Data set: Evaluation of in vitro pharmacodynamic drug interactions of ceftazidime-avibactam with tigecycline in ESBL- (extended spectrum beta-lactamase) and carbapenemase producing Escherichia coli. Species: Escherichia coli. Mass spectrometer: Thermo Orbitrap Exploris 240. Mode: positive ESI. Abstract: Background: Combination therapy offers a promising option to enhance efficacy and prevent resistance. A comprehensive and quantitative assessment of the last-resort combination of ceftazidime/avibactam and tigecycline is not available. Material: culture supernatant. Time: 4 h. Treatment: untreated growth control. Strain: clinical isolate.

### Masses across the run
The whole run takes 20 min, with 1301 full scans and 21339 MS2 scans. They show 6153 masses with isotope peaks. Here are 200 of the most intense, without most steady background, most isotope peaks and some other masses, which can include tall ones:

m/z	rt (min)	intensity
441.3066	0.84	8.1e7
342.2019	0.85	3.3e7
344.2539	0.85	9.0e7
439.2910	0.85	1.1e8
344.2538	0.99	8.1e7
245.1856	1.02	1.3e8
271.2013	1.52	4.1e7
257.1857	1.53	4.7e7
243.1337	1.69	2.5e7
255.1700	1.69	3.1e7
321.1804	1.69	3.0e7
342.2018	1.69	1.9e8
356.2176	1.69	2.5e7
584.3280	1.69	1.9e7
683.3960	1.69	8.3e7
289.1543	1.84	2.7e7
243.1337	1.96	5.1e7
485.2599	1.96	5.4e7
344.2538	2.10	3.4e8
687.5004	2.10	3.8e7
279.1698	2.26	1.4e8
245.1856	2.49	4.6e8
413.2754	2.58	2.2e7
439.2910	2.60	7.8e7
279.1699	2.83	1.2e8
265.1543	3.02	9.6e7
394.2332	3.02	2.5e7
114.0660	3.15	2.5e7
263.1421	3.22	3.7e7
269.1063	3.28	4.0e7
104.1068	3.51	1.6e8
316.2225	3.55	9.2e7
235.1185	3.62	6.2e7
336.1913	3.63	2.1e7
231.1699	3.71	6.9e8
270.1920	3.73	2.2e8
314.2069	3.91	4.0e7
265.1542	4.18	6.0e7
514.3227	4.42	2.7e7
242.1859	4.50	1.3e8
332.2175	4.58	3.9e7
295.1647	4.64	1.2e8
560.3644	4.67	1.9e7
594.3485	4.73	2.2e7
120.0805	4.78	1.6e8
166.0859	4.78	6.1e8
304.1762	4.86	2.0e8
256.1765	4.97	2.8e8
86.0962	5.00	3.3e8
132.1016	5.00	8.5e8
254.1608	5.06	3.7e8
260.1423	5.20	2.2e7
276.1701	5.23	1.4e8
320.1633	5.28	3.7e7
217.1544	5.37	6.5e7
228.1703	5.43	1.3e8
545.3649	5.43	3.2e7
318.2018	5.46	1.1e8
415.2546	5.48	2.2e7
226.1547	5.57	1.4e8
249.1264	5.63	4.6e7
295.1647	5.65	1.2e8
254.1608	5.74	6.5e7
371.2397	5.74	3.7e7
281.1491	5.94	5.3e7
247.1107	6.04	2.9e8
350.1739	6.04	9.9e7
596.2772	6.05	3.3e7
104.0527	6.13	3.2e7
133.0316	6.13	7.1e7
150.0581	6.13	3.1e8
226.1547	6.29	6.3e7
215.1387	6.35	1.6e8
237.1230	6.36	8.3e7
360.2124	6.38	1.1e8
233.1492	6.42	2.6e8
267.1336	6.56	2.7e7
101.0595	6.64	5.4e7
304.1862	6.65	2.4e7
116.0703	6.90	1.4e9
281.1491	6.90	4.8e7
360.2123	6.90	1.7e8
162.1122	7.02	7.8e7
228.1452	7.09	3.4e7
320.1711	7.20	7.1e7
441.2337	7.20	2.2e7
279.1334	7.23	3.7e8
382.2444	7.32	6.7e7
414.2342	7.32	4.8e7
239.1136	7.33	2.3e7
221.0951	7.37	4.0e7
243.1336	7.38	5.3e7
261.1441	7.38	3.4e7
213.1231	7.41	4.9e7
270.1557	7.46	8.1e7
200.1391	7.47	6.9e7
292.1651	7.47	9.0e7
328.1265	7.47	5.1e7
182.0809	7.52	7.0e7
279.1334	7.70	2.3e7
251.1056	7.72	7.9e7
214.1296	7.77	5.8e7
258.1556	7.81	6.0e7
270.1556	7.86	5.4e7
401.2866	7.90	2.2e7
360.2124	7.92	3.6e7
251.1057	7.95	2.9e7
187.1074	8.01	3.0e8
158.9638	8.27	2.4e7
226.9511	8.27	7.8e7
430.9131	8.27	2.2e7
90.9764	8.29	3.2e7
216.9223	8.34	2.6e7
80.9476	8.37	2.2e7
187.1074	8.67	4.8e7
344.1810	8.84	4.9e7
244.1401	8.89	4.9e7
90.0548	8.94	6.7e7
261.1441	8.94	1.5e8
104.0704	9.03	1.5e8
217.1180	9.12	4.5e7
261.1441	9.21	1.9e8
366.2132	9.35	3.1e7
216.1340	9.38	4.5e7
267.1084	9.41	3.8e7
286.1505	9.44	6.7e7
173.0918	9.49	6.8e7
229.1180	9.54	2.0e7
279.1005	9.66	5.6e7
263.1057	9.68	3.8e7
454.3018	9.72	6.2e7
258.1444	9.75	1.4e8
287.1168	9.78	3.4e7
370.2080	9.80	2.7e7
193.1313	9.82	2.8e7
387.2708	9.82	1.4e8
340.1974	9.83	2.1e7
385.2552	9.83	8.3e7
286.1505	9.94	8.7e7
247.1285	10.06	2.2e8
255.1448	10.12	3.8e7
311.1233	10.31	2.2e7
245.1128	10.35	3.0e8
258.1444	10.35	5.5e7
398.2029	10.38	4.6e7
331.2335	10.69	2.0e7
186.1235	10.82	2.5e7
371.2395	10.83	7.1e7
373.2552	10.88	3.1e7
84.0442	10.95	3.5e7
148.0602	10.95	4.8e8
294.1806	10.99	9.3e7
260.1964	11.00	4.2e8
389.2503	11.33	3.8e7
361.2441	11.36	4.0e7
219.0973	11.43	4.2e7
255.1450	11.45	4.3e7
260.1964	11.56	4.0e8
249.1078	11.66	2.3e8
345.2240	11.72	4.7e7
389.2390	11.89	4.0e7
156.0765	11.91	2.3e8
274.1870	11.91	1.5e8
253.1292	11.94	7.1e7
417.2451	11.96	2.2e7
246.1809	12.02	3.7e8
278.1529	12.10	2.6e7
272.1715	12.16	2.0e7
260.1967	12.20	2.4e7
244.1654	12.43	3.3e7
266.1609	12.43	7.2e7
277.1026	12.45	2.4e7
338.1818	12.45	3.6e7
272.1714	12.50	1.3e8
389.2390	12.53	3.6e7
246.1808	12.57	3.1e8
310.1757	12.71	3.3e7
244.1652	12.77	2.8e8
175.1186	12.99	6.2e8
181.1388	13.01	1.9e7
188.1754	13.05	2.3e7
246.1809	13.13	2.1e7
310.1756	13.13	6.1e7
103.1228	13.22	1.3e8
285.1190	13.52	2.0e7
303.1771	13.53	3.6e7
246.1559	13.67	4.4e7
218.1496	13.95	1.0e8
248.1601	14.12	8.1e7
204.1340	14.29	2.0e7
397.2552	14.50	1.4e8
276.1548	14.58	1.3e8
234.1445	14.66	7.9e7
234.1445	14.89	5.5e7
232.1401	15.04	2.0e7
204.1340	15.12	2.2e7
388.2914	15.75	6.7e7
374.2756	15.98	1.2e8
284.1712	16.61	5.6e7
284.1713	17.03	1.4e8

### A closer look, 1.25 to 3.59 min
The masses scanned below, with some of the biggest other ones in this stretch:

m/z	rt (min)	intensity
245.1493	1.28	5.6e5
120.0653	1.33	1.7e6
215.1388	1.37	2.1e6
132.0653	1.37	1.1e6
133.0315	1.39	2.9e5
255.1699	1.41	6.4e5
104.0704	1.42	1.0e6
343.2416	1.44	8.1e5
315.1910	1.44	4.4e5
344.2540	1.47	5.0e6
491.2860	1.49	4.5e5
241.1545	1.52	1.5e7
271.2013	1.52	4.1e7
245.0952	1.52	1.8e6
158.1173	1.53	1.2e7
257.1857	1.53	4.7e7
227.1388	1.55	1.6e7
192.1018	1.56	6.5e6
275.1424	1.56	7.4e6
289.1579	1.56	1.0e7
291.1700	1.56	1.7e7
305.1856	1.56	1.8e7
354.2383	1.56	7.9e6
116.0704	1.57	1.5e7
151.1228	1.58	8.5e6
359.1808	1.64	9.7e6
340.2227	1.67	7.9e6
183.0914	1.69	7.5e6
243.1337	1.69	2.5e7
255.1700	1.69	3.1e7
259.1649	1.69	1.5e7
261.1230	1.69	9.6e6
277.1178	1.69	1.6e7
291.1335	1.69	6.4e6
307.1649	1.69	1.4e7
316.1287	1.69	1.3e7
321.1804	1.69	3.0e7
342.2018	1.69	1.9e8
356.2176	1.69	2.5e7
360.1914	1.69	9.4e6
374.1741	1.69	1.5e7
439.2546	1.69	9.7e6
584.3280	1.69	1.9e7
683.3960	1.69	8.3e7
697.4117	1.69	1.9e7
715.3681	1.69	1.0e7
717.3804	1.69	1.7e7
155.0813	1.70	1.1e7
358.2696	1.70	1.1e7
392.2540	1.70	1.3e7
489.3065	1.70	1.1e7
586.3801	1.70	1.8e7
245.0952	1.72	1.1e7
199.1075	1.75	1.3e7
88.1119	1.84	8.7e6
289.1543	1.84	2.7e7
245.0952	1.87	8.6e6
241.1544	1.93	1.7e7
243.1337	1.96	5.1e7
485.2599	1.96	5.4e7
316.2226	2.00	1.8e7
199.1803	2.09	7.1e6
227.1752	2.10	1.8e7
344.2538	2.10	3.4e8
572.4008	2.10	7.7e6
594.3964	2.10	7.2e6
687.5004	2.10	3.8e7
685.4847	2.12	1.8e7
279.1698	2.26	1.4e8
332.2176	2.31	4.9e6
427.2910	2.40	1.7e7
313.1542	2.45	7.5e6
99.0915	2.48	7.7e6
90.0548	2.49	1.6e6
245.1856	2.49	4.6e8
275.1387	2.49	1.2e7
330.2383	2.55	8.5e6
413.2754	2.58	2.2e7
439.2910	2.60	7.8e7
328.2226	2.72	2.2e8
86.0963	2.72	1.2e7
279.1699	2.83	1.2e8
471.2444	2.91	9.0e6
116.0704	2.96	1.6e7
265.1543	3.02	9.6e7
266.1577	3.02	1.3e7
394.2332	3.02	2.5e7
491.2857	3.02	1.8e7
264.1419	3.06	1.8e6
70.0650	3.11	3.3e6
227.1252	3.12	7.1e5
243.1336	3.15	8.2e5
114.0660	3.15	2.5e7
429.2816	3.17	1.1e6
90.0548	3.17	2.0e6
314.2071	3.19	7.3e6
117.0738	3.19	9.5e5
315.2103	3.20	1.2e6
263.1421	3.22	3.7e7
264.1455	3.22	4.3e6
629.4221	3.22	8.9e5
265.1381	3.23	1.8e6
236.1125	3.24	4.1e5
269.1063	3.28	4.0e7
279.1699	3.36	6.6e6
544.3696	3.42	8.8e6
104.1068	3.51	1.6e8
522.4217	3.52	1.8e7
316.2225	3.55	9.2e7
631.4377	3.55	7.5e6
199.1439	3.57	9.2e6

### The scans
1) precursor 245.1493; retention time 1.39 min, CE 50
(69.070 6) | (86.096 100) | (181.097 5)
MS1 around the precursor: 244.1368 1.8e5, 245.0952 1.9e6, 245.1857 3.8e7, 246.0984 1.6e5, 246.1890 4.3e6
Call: C11H21N2O4+; most likely C11H20N2O4 as [M+H]+. No structure assigned. Confidence 0.89. The spectrum may be mixed.
Annotated peaks: 181.097 C9H13N2O2+ | 86.096 C5H12N+ | 69.070 C5H9+

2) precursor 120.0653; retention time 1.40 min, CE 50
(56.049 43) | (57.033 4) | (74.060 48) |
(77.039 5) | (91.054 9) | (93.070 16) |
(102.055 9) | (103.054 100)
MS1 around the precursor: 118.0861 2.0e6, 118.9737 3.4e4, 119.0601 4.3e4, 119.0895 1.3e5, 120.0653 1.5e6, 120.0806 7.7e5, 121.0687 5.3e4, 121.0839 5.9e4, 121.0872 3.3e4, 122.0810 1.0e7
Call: The ion is C4H10NO3+.

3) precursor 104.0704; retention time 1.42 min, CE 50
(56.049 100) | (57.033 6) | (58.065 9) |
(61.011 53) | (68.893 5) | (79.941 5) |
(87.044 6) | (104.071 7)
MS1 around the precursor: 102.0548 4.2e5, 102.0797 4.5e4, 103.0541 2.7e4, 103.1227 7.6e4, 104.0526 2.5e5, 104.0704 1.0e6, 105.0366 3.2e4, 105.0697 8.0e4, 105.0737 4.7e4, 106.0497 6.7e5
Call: C4H10NO2+; most likely C4H9NO2 as [M+H]+. No structure assigned. Confidence 0.86.
Annotated peaks: 104.071 precursor | 87.044 C4H7O2+ (NH3 lost) | 58.065 C3H8N+ (CH2O2 lost) | 57.033 C3H5O+ (CH5NO lost) | 56.049 C3H6N+ (CH4O2 lost)
Candidates for C4H9NO2 [M+H]+, with the chance of each: (3-aminooxetan-3-yl)methanol, NC1(CO)COC1, p=0.11 | other, p=0.89

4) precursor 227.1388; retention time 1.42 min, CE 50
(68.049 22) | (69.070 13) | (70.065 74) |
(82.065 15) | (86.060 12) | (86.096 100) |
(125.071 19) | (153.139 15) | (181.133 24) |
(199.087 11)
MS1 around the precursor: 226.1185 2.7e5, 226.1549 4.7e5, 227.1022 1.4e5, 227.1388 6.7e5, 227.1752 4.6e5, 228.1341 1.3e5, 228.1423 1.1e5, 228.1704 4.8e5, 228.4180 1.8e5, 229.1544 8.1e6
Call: C11H19N2O3+; most likely C11H18N2O3 as [M+H]+. No structure assigned. Confidence 0.87. The spectrum may be mixed.
Annotated peaks: 181.133 C10H17N2O+ (CH2O2 lost) | 153.139 C9H17N2+ (C2H2O3 lost) | 125.071 C6H9N2O+ | 86.096 C5H12N+ | 86.060 C4H8NO+ | 82.065 C5H8N+ | 70.065 C4H8N+ | 69.070 C5H9+ | 68.049 C4H6N+
Candidates for C11H18N2O3 [M+H]+, with the chance of each: CCC(C)C1NC(=O)C2C(O)CCN2C1=O, p=0.08 | CCC(C)C1NC(=O)C2CCC(O)N2C1=O, p=0.05 | cyclo(2-Hydroxy-Pro-Leu), CC(C)CC1NC(=O)C2(O)CCCN2C1=O, p=0.04 | Staphyloamide A, CCC(C)C1NC(=O)C2(O)CCCN2C1=O, p=0.04 | CC(C)CC1NC(=O)C2C(O)CCN2C1=O, p=0.03 | other, p=0.76

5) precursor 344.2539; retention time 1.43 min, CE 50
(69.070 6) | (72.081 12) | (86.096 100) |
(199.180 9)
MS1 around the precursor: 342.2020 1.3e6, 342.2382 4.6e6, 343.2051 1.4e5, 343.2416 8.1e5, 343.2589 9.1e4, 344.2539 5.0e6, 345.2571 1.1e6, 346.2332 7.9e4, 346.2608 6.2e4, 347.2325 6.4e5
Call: C17H34N3O4+; most likely C17H33N3O4 as [M+H]+. No structure assigned. Confidence 0.98.
Annotated peaks: 199.180 C11H23N2O+ | 86.096 C5H12N+ | 72.081 C4H10N+ | 69.070 C5H9+
Candidates for C17H33N3O4 [M+H]+, with the chance of each: Ile-Ile-Val, CCC(C)C(N)C(=O)NC(C(=O)NC(C(=O)O)C(C)C)C(C)CC, p=0.18 | Leu-Ile-Val, CCC(C)C(NC(=O)C(N)CC(C)C)C(=O)NC(C(=O)O)C(C)C, p=0.07 | Ile-Leu-Val, CCC(C)C(N)C(=O)NC(CC(C)C)C(=O)NC(C(=O)O)C(C)C, p=0.07 | Leu-Leu-Val, CC(C)CC(N)C(=O)NC(CC(C)C)C(=O)NC(C(=O)O)C(C)C, p=0.05 | other, p=0.63

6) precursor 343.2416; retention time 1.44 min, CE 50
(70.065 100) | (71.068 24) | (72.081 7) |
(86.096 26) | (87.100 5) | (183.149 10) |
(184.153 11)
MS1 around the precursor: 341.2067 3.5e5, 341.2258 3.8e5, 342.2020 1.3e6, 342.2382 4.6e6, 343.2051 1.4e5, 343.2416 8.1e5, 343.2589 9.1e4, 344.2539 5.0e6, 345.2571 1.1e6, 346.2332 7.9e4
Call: Tentatively diprotin A, CCC(C)C(N)C(=O)N1CCCC1C(=O)NC(C(=O)O)C(C)CC or a related isomer (C17H31N3O4, [M+H]+). What was isolated is the M+1 isotope of that ion. Confidence 0.51.

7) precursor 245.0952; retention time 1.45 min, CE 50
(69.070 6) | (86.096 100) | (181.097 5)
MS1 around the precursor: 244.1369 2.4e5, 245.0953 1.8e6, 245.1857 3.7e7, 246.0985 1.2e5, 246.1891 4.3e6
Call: C10H17N2O3S+; most likely C10H16N2O3S as [M+H]+. No structure assigned. Confidence 0.76. The spectrum may be mixed.
Annotated peaks: 181.097 C9H13N2O2+ (CH4OS lost) | 86.096 C5H12N+ | 69.070 C5H9+
Candidates for C10H16N2O3S [M+H]+, with the chance of each: Cyclo(L-Pro-OMet), C[S+]([O-])CCC1NC(=O)C2CCCN2C1=O, p=0.15 | other, p=0.85

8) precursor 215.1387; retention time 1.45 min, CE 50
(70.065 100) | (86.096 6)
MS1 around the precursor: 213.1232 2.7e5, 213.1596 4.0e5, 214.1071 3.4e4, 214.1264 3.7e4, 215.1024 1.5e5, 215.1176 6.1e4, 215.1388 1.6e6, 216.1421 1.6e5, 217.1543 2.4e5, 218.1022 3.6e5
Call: Likely H-Pro-Val-OH, CC(C)C(NC(=O)C1CCCN1)C(=O)O or a close isomer (C10H18N2O3, [M+H]+). Confidence 0.78.
Annotated peaks: 86.096 C5H12N+ | 70.065 C4H8N+

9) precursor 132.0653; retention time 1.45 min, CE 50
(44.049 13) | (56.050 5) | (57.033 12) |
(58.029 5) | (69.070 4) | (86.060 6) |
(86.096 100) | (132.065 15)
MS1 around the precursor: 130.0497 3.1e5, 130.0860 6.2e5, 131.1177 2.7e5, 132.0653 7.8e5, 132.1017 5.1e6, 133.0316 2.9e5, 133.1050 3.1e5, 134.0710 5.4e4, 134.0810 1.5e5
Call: The ion is C5H10NO3+. Some main peaks are unassigned, so the spectrum may be mixed. The spectrum may be mixed.

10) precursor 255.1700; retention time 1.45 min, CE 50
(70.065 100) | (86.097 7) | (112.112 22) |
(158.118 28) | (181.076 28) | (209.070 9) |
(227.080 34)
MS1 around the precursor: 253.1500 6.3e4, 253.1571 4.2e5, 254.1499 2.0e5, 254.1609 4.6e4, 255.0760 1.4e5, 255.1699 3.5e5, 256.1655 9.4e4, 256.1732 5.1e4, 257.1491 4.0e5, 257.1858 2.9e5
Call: C13H23N2O3+; most likely C13H22N2O3 as [M+H]+. No structure assigned. Confidence 0.85.
Annotated peaks: 158.118 C8H16NO2+ (C5H7NO lost) | 112.112 C7H14N+ | 86.097 C5H12N+ | 70.065 C4H8N+
Candidates for C13H22N2O3 [M+H]+, with the chance of each: O=C(NC1(C(=O)O)CCCCCC1)C1CCCN1, p=0.06 | CCC1CCN(C(=O)C2CCCN2)C(C(=O)O)C1, p=0.05 | 2-cyclohexyl-2-(pyrrolidine-2-carbonylamino)acetic acid, O=C(NC(C(=O)O)C1CCCCC1)C1CCCN1, p=0.04 | other, p=0.85

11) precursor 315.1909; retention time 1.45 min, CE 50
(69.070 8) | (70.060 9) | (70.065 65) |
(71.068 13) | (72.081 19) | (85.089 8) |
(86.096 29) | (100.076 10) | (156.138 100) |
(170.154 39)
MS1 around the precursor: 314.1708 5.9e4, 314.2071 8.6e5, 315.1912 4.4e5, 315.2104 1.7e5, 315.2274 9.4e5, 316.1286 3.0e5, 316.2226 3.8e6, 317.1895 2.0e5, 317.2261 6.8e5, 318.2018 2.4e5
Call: C15H27N2O5+; most likely C15H26N2O5 as [M+H]+. No structure assigned. Confidence 0.85. The spectrum may be mixed.
Annotated peaks: 170.154 C10H20NO+ | 156.138 C9H18NO+ | 100.076 C5H10NO+ | 86.096 C5H12N+ | 72.081 C4H10N+ | 70.065 C4H8N+ | 69.070 C5H9+

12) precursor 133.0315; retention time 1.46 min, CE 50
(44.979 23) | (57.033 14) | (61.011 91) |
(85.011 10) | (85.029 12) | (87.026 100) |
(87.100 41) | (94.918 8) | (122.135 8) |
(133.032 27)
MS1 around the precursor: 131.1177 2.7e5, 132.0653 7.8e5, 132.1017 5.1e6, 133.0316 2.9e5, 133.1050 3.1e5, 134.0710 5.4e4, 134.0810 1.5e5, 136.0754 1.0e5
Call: C5H9O2S+; most likely C5H8O2S as [M+H]+. No structure assigned. Confidence 0.72. The spectrum may be mixed.
Annotated peaks: 133.032 precursor | 87.026 C4H7S+ (CH2O2 lost) | 85.029 C4H5O2+ (CH4S lost) | 85.011 C4H5S+ (CH4O2 lost) | 61.011 C2H5S+ (C3H4O2 lost) | 57.033 C3H5O+ (C2H4OS lost) | 44.979 CHS+ (C4H8O2 lost)
Candidates for C5H8O2S [M+H]+, with the chance of each: 3-methylsulfanyloxolan-2-one, CSC1CCOC1=O, p=0.19 | other, p=0.81

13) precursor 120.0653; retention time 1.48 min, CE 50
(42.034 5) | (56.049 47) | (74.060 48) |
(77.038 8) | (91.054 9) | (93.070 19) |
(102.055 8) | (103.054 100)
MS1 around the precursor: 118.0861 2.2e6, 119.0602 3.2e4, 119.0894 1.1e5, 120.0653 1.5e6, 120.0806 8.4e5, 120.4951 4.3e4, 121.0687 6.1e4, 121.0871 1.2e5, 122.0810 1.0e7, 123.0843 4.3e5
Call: The ion is C4H10NO3+.

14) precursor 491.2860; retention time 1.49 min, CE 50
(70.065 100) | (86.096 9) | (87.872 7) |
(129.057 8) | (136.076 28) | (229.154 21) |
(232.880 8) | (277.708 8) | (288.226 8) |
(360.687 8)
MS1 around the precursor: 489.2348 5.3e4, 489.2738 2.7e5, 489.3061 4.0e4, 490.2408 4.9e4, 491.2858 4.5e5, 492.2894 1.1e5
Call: Tentatively tyrosyl-l-valyl-l-prolyl-l-leucine, CC(C)CC(NC(=O)C1CCCN1C(=O)C(NC(=O)C(N)Cc1ccc(O)cc1)C(C)C)C(=O)O or a related isomer (C25H38N4O6, [M+H]+). Confidence 0.52.
Annotated peaks: 229.154 C11H21N2O3+ | 136.076 C8H10NO+ | 86.096 C5H12N+ | 70.065 C4H8N+
Candidates for C25H38N4O6 [M+H]+, with the chance of each: tyrosyl-l-valyl-l-prolyl-l-leucine, CC(C)CC(NC(=O)C1CCCN1C(=O)C(NC(=O)C(N)Cc1ccc(O)cc1)C(C)C)C(=O)O, p=0.21 | other, p=0.79

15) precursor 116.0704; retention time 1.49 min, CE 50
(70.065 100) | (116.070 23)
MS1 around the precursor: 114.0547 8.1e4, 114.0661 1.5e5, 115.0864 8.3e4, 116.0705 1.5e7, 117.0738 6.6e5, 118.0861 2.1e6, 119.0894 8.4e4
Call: C5H9NO2, seen as [M+H]+; assigned to Proline, O=C(O)C1CCCN1. Confidence 0.90. Class: Carboxylic acids and derivatives. This scan alone may not settle the call.
Annotated peaks: 116.070 precursor | 70.065 C4H8N+ pyrrolinium (proline/pyrrolidine immonium)
Candidates for C5H9NO2 [M+H]+, with the chance of each: Proline, O=C(O)C1CCCN1, p=0.90 | other, p=0.10

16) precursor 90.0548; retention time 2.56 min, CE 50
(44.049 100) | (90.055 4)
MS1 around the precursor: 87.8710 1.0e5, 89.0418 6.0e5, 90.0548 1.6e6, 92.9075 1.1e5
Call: C3H8NO2+; most likely C3H7NO2 as [M+H]+. No structure assigned. This scan alone may not settle the call. Confidence 0.78.
Annotated peaks: 90.055 precursor | 44.049 C2H6N+ (CH2O2 lost)
Candidates for C3H7NO2 [M+H]+, with the chance of each: Alanine, CC(N)C(=O)O, p=0.31 | other, p=0.69

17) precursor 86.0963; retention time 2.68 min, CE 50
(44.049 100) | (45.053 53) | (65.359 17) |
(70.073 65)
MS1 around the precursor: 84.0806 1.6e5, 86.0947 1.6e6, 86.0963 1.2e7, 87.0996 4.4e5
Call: The ion is C5H12N+. Possibly formed in the source. Some main peaks are unassigned, so the spectrum may be mixed.

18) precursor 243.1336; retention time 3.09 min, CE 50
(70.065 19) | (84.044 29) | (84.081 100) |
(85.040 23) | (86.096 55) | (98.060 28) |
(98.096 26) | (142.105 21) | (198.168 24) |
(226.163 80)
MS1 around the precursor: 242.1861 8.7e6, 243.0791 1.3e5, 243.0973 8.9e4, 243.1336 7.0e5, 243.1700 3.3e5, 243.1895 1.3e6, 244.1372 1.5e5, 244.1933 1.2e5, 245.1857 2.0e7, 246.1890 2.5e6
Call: C11H19N2O4+; most likely C11H18N2O4 as [M+H]+. No structure assigned. Confidence 0.73. The spectrum may be mixed.
Annotated peaks: 98.096 C6H12N+ | 98.060 C5H8NO+ | 86.096 C5H12N+ | 85.040 C3H5N2O+ | 84.081 C5H10N+ | 84.044 C4H6NO+ | 70.065 C4H8N+

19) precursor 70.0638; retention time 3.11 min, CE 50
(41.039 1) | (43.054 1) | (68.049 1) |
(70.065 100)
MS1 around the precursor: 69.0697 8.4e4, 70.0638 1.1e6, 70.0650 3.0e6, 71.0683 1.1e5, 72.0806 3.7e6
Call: Tentative composition C4H8N+. Confidence 0.88.
Annotated peaks: 70.065 precursor | 43.054 C3H7+ (HCN lost) | 41.039 C3H5+ (CH3N lost)

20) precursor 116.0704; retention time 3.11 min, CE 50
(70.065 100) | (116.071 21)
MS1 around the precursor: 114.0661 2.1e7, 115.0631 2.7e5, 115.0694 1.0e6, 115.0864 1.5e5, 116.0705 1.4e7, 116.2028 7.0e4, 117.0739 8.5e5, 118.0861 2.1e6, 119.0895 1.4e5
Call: The ion is C5H10NO2+. This scan alone may not settle the call. Confidence 0.98.
Annotated peaks: 116.071 precursor | 70.065 C4H8N+ (CH2O2 lost)
Candidates for C5H9NO2 [M+H]+, with the chance of each: Proline, O=C(O)C1CCCN1, p=0.23 | other, p=0.77

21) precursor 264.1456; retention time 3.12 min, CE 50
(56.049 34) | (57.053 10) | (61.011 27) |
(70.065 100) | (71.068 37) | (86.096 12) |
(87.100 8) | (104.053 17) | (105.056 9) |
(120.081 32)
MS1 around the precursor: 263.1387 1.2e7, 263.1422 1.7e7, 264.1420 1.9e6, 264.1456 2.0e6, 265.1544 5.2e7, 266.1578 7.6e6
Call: C11H23N2O3S+; most likely C11H22N2O3S as [M+H]+. No structure assigned. Confidence 0.93. Class: Carboxylic acids and derivatives. What was isolated is the M+1 isotope of that ion.

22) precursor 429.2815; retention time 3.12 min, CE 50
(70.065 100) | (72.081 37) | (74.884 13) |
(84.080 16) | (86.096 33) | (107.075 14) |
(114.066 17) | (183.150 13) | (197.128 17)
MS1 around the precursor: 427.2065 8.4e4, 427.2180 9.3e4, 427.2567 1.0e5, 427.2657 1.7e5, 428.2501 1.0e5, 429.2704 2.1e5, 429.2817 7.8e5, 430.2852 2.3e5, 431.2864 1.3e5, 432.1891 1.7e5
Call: Fragments with one fitting formula: 114.066 C4H8N3O+, 86.096 C5H12N+, 84.080 C5H10N+, 72.081 C4H10N+, 70.065 C4H8N+. Often a marker: 86.096 (leucine or isoleucine immonium), 84.080 (lysine or pipecolate immonium), 70.065 (proline immonium); isomers are possible. Tentative formulas, best first: C19H37N6O5+ 0.49. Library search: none.

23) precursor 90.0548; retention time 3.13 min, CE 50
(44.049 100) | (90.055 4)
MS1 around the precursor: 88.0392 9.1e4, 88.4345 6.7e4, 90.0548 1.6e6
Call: C3H8NO2+; most likely C3H7NO2 as [M+H]+. No structure assigned. This scan alone may not settle the call. Confidence 0.92.
Annotated peaks: 90.055 precursor | 44.049 C2H6N+ (CH2O2 lost)
Candidates for C3H7NO2 [M+H]+, with the chance of each: Alanine, CC(N)C(=O)O, p=0.46 | Sarcosine, CNCC(=O)O, p=0.12 | other, p=0.42

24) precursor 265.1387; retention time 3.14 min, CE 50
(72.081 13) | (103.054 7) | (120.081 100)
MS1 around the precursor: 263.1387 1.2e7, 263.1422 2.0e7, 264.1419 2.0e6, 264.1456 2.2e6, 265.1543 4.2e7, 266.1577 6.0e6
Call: C11H23N2O3S+; most likely C11H22N2O3S as [M+H]+. No structure assigned. What was isolated is the M+2 isotope of that ion. Confidence 0.75. The spectrum may be mixed.

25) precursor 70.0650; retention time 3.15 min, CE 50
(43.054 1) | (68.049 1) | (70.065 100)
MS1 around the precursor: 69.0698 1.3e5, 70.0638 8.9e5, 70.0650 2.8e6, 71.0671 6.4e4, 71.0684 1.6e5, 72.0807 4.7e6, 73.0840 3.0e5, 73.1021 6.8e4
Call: The ion is C4H8N+. Possibly formed in the source. Confidence 0.99.
Annotated peaks: 70.065 precursor | 43.054 C3H7+ (HCN lost)

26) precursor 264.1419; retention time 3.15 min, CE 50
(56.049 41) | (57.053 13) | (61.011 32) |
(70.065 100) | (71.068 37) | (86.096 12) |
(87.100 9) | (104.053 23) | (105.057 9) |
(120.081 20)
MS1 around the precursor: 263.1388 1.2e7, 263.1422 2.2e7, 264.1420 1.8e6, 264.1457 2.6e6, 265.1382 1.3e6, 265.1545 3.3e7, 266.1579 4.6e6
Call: Tentatively Prolylyphenylalanine, O=C(O)C(Cc1ccccc1)NC(=O)C1CCCN1 or a related isomer (C14H18N2O3, [M+H]+). Confidence 0.63. Class: Carboxylic acids and derivatives. What was isolated is the M+1 isotope of that ion. The spectrum may be mixed.

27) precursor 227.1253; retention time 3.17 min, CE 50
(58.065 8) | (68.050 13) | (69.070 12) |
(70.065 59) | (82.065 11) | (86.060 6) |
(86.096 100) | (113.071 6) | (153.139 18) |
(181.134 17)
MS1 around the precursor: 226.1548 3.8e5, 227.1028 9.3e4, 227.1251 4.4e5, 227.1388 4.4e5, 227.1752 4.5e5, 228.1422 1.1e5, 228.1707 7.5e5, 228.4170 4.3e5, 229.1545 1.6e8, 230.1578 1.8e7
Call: Fragments with one fitting formula: 153.139 C9H17N2+, 86.096 C5H12N+, 82.065 C5H8N+, 70.065 C4H8N+, 69.070 C5H9+, 68.050 C4H6N+, 58.065 C3H8N+. Often a marker: 86.096 (leucine or isoleucine immonium), 70.065 (proline immonium); isomers are possible. No formula scored well. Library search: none. The spectrum may be mixed.

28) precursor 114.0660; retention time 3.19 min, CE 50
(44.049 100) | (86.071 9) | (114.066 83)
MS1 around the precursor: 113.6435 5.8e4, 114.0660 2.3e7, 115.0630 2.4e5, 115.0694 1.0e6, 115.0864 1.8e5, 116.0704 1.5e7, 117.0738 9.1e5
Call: Likely Creatinine, CN1CC(=O)NC1=N (C4H7N3O, [M+H]+). Confidence 0.71.
Annotated peaks: 114.066 precursor | 86.071 C3H8N3+ (CO lost) | 44.049 C2H6N+ (C2H2N2O lost)
Candidates for C4H7N3O [M+H]+, with the chance of each: Creatinine, CN1CC(=O)NC1=N, p=0.71 | other, p=0.29

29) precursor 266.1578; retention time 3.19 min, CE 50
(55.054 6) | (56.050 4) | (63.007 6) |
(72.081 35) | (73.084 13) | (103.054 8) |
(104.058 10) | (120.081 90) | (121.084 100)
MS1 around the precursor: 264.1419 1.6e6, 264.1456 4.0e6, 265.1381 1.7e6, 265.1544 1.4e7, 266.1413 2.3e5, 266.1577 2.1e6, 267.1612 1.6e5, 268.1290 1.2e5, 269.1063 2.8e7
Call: The ion is C14H21N2O3+. What was isolated is the M+1 isotope of that ion. Confidence 0.98.

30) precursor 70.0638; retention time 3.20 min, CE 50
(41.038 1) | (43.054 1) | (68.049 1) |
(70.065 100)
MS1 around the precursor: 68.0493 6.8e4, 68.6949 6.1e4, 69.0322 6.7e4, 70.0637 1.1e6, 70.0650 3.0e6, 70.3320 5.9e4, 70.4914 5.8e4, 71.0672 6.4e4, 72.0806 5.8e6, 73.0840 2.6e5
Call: Tentative composition C4H8N+. Confidence 0.88.
Annotated peaks: 70.065 precursor | 43.054 C3H7+ (HCN lost) | 41.038 C3H5+ (CH3N lost)

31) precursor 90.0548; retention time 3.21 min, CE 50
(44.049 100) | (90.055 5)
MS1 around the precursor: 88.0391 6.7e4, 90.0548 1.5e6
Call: C3H8NO2+; most likely C3H7NO2 as [M+H]+. No structure assigned. Confidence 0.83.
Annotated peaks: 90.055 precursor | 44.049 C2H6N+ (CH2O2 lost)
Candidates for C3H7NO2 [M+H]+, with the chance of each: Alanine, CC(N)C(=O)O, p=0.34 | Sarcosine, CNCC(=O)O, p=0.04 | beta-Alanine, NCCC(=O)O, p=0.04 | other, p=0.58

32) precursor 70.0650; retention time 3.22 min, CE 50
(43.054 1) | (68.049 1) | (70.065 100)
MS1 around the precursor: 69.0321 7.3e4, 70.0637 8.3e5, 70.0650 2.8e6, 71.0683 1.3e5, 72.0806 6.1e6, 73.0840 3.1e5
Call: The ion is C4H8N+. Possibly formed in the source.

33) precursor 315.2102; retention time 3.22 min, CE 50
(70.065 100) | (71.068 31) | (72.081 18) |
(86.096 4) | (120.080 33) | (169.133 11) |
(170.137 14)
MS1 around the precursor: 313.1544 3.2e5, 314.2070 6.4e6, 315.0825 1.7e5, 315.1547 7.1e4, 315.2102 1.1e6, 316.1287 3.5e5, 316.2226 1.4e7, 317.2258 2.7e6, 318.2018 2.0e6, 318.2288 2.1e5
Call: Tentatively Pro-Val-Val, CC(C)C(NC(=O)C(NC(=O)C1CCCN1)C(C)C)C(=O)O or a related isomer (C15H27N3O4, [M+H]+). What was isolated is the M+1 isotope of that ion. Confidence 0.61.

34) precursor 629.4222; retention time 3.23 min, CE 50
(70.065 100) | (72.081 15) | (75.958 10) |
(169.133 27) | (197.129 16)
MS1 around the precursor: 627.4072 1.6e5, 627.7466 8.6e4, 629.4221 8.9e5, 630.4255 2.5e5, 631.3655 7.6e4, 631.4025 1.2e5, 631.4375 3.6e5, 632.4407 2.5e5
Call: Fragments with one fitting formula: 169.133 C9H17N2O+, 72.081 C4H10N+, 70.065 C4H8N+. Often a marker: 70.065 (proline immonium); isomers are possible. Tentative formulas, best first: C30H57N6O8+ 0.42. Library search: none.

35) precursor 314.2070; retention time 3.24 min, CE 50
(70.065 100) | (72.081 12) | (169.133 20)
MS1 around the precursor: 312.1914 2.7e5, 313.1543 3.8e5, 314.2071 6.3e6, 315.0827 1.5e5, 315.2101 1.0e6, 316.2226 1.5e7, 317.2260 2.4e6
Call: Tentatively Pro-Val-Val, CC(C)C(NC(=O)C(NC(=O)C1CCCN1)C(C)C)C(=O)O or a related isomer (C15H27N3O4, [M+H]+). Confidence 0.67.
Annotated peaks: 169.133 C9H17N2O+ | 72.081 C4H10N+ | 70.065 C4H8N+

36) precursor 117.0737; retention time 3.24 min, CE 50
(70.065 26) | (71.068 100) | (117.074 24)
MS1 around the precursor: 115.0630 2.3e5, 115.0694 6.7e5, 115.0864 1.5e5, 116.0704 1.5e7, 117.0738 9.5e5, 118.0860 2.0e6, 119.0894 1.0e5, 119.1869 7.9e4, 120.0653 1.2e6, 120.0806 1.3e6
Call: The ion is C5H10NO2+. What was isolated is the M+1 isotope of that ion.

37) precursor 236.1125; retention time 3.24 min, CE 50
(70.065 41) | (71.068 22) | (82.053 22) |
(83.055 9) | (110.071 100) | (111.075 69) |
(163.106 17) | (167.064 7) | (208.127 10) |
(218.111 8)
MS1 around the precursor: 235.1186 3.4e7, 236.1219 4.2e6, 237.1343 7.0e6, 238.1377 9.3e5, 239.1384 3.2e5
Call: Fragments with one fitting formula: 110.071 C5H8N3+, 70.065 C4H8N+. Often a marker: 110.071 (histidine immonium), 70.065 (proline immonium); isomers are possible. No formula scored well. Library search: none. The spectrum may be mixed.

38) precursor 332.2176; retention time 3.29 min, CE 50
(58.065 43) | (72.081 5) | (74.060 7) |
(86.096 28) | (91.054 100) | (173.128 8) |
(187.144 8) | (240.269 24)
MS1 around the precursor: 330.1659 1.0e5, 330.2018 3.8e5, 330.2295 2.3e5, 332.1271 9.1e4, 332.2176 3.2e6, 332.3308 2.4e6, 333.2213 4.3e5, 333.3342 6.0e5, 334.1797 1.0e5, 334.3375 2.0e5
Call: C15H30N3O5+; most likely C15H29N3O5 as [M+H]+. No structure assigned. This scan alone may not settle the call. Confidence 0.92.
Annotated peaks: 187.144 C9H19N2O2+ | 173.128 C8H17N2O2+ | 91.054 C7H7+ | 86.096 C5H12N+ | 74.060 C3H8NO+ | 72.081 C4H10N+ | 58.065 C3H8N+
Candidates for C15H29N3O5 [M+H]+, with the chance of each: Ile-Thr-Val, CCC(C)C(N)C(=O)NC(C(=O)NC(C(=O)O)C(C)C)C(C)O, p=0.45 | Leu-Thr-Val, CC(C)CC(N)C(=O)NC(C(=O)NC(C(=O)O)C(C)C)C(C)O, p=0.07 | other, p=0.48

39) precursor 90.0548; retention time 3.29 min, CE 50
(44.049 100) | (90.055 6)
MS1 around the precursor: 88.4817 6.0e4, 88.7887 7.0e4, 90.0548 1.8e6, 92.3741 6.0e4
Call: C3H8NO2+; most likely C3H7NO2 as [M+H]+. No structure assigned. This scan alone may not settle the call. Confidence 0.78.
Annotated peaks: 90.055 precursor | 44.049 C2H6N+ (CH2O2 lost)
Candidates for C3H7NO2 [M+H]+, with the chance of each: Alanine, CC(N)C(=O)O, p=0.31 | Sarcosine, CNCC(=O)O, p=0.03 | beta-Alanine, NCCC(=O)O, p=0.03 | other, p=0.63

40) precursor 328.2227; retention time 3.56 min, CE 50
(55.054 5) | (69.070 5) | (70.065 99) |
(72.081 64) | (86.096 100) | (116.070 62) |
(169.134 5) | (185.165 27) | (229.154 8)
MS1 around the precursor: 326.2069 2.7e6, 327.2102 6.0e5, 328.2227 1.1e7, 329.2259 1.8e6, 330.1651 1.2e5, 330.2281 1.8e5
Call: C16H30N3O4+; most likely C16H29N3O4 as [M+H]+. No structure assigned. Confidence 0.97.
Annotated peaks: 229.154 C11H21N2O3+ (C5H9NO lost) | 185.165 C10H21N2O+ | 169.134 C9H17N2O+ | 116.070 C5H10NO2+ | 86.096 C5H12N+ | 72.081 C4H10N+ | 70.065 C4H8N+ | 69.070 C5H9+ | 55.054 C4H7+
Candidates for C16H29N3O4 [M+H]+, with the chance of each: Ile-Val-Pro, CCC(C)C(N)C(=O)NC(C(=O)N1CCCC1C(=O)O)C(C)C, p=0.14 | Leu-Val-Pro, CC(C)CC(N)C(=O)NC(C(=O)N1CCCC1C(=O)O)C(C)C, p=0.06 | Val-Ile-Pro, CCC(C)C(NC(=O)C(N)C(C)C)C(=O)N1CCCC1C(=O)O, p=0.06 | other, p=0.74

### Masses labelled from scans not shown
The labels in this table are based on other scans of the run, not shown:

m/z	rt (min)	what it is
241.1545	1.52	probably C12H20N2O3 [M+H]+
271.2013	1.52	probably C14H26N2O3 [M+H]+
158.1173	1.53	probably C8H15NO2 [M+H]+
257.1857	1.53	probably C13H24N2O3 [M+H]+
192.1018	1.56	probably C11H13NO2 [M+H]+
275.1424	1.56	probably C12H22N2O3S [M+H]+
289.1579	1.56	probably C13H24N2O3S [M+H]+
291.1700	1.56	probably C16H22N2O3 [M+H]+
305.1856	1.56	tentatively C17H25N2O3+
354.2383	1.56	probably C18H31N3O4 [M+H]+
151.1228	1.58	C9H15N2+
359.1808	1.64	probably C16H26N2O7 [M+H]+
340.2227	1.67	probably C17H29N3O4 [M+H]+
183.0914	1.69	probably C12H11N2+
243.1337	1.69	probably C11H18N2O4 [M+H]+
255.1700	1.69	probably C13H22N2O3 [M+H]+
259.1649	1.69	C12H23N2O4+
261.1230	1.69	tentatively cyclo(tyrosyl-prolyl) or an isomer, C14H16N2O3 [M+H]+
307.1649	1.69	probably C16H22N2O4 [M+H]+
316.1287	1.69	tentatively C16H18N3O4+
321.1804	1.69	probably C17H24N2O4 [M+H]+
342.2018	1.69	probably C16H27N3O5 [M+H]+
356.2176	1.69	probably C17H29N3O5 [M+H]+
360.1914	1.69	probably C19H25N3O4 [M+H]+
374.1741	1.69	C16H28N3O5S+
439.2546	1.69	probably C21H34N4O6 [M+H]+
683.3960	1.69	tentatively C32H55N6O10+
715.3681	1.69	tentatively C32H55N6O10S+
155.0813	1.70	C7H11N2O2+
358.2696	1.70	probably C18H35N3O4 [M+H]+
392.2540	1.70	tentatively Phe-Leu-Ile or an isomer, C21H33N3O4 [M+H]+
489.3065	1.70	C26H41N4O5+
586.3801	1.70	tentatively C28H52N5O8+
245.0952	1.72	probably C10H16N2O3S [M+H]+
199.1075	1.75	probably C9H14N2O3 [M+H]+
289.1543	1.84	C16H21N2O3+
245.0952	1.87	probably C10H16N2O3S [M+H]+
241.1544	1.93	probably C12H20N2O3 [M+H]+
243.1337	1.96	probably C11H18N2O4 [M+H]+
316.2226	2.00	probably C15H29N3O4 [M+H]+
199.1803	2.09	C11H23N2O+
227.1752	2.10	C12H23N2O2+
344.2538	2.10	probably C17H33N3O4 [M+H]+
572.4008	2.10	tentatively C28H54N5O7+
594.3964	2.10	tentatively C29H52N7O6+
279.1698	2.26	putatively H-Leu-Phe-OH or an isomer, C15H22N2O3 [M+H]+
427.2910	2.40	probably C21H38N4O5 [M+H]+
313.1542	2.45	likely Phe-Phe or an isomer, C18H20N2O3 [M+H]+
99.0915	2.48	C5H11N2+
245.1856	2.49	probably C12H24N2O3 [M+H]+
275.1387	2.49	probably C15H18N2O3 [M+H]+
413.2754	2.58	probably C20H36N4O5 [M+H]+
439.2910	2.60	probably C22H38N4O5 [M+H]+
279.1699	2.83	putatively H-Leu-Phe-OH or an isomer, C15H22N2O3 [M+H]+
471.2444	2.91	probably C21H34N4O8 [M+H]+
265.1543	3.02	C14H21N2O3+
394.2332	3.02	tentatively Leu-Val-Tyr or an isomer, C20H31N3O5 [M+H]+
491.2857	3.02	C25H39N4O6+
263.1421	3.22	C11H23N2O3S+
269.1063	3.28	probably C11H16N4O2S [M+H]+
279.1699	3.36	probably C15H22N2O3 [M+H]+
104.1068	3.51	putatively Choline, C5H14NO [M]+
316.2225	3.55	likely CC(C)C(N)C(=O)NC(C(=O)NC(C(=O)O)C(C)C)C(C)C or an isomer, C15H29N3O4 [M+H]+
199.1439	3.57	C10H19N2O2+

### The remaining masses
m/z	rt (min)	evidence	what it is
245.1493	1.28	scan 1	probably C11H20N2O4 [M+H]+ (the spectrum may be mixed)
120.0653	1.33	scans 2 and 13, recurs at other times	probably C4H10NO3+ (perhaps background, or a peak's tail)
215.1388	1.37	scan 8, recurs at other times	likely H-Pro-Val-OH or an isomer, C10H18N2O3 [M+H]+ (perhaps background, or a peak's tail)
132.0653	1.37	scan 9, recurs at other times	probably C5H10NO3+ (the spectrum may be mixed) (perhaps background, or a peak's tail)
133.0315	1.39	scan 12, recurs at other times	probably C5H8O2S [M+H]+ (the spectrum may be mixed) (perhaps background, or a peak's tail)
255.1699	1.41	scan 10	probably C13H22N2O3 [M+H]+
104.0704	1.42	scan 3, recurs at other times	probably C4H9NO2 [M+H]+ (perhaps background, or a peak's tail)
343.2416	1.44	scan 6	perhaps an isotope peak of C17H32N3O4+
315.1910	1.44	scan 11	probably C15H26N2O5 [M+H]+ (the spectrum may be mixed)
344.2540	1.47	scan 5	probably C17H33N3O4 [M+H]+
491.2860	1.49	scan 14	tentatively tyrosyl-l-valyl-l-prolyl-l-leucine or an isomer, C25H38N4O6 [M+H]+
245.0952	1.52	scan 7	probably C10H16N2O3S [M+H]+ (the spectrum may be mixed)
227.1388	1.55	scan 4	probably C11H18N2O3 [M+H]+ (the spectrum may be mixed)
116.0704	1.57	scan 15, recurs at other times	likely Proline, C5H9NO2 [M+H]+ (perhaps background, or a peak's tail)
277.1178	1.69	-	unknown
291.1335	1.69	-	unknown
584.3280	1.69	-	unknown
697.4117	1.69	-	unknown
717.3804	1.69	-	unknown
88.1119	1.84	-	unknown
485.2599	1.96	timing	probably [2M+H]+ of the molecule that gives 243.1337 (C11H18N2O4)
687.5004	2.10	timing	probably [2M+H]+ of the molecule that gives 344.2538 (C17H33N3O4)
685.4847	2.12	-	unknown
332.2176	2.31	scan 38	probably C15H29N3O5 [M+H]+
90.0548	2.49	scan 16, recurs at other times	probably C3H7NO2 [M+H]+ (perhaps background, or a peak's tail)
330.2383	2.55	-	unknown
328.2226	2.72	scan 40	probably C16H29N3O4 [M+H]+
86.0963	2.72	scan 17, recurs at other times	probably C5H12N+ (the spectrum may be mixed) (perhaps background, or a peak's tail)
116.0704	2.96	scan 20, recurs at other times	probably C5H10NO2+ (perhaps background, or a peak's tail)
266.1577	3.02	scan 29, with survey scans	probably an isotope peak of 265.1543
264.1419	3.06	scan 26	perhaps an isotope peak of C14H19N2O3+
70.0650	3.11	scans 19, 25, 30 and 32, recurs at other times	tentatively C4H8N+ (perhaps background, or a peak's tail)
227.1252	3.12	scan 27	unknown
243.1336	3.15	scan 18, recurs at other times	probably C11H18N2O4 [M+H]+ (the spectrum may be mixed) (perhaps background, or a peak's tail)
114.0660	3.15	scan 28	likely Creatinine, C4H7N3O [M+H]+
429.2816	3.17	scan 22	unknown
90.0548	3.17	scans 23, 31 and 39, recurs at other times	probably C3H7NO2 [M+H]+ (perhaps background, or a peak's tail)
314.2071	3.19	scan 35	tentatively Pro-Val-Val or an isomer, C15H27N3O4 [M+H]+
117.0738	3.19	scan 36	perhaps an isotope peak of C5H10NO2+
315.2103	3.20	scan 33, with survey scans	probably an isotope peak of 314.2071
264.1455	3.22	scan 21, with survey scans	probably an isotope peak of 263.1421
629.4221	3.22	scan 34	unknown
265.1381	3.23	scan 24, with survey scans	probably an isotope peak of 263.1421
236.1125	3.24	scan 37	unknown
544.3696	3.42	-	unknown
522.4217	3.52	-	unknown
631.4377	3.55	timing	probably [2M+H]+ of the molecule that gives 316.2225 (likely CC(C)C(N)C(=O)NC(C(=O)NC(C(=O)O)C(C)C)C(C)C or an isomer)

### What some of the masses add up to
- At 1.96 min, 2 masses probably come from one molecule, C11H18N2O4: 243.1337 [M+H]+ and 485.2599 [2M+H]+.
- At 2.10 min, 2 masses probably come from one molecule, C17H33N3O4: 344.2538 [M+H]+ and 687.5004 [2M+H]+.
- At 3.55 min, 2 masses probably come from one molecule, likely CC(C)C(N)C(=O)NC(C(=O)NC(C(=O)O)C(C)C)C(C)C or an isomer (C15H29N3O4): 316.2225 [M+H]+ and 631.4377 [2M+H]+.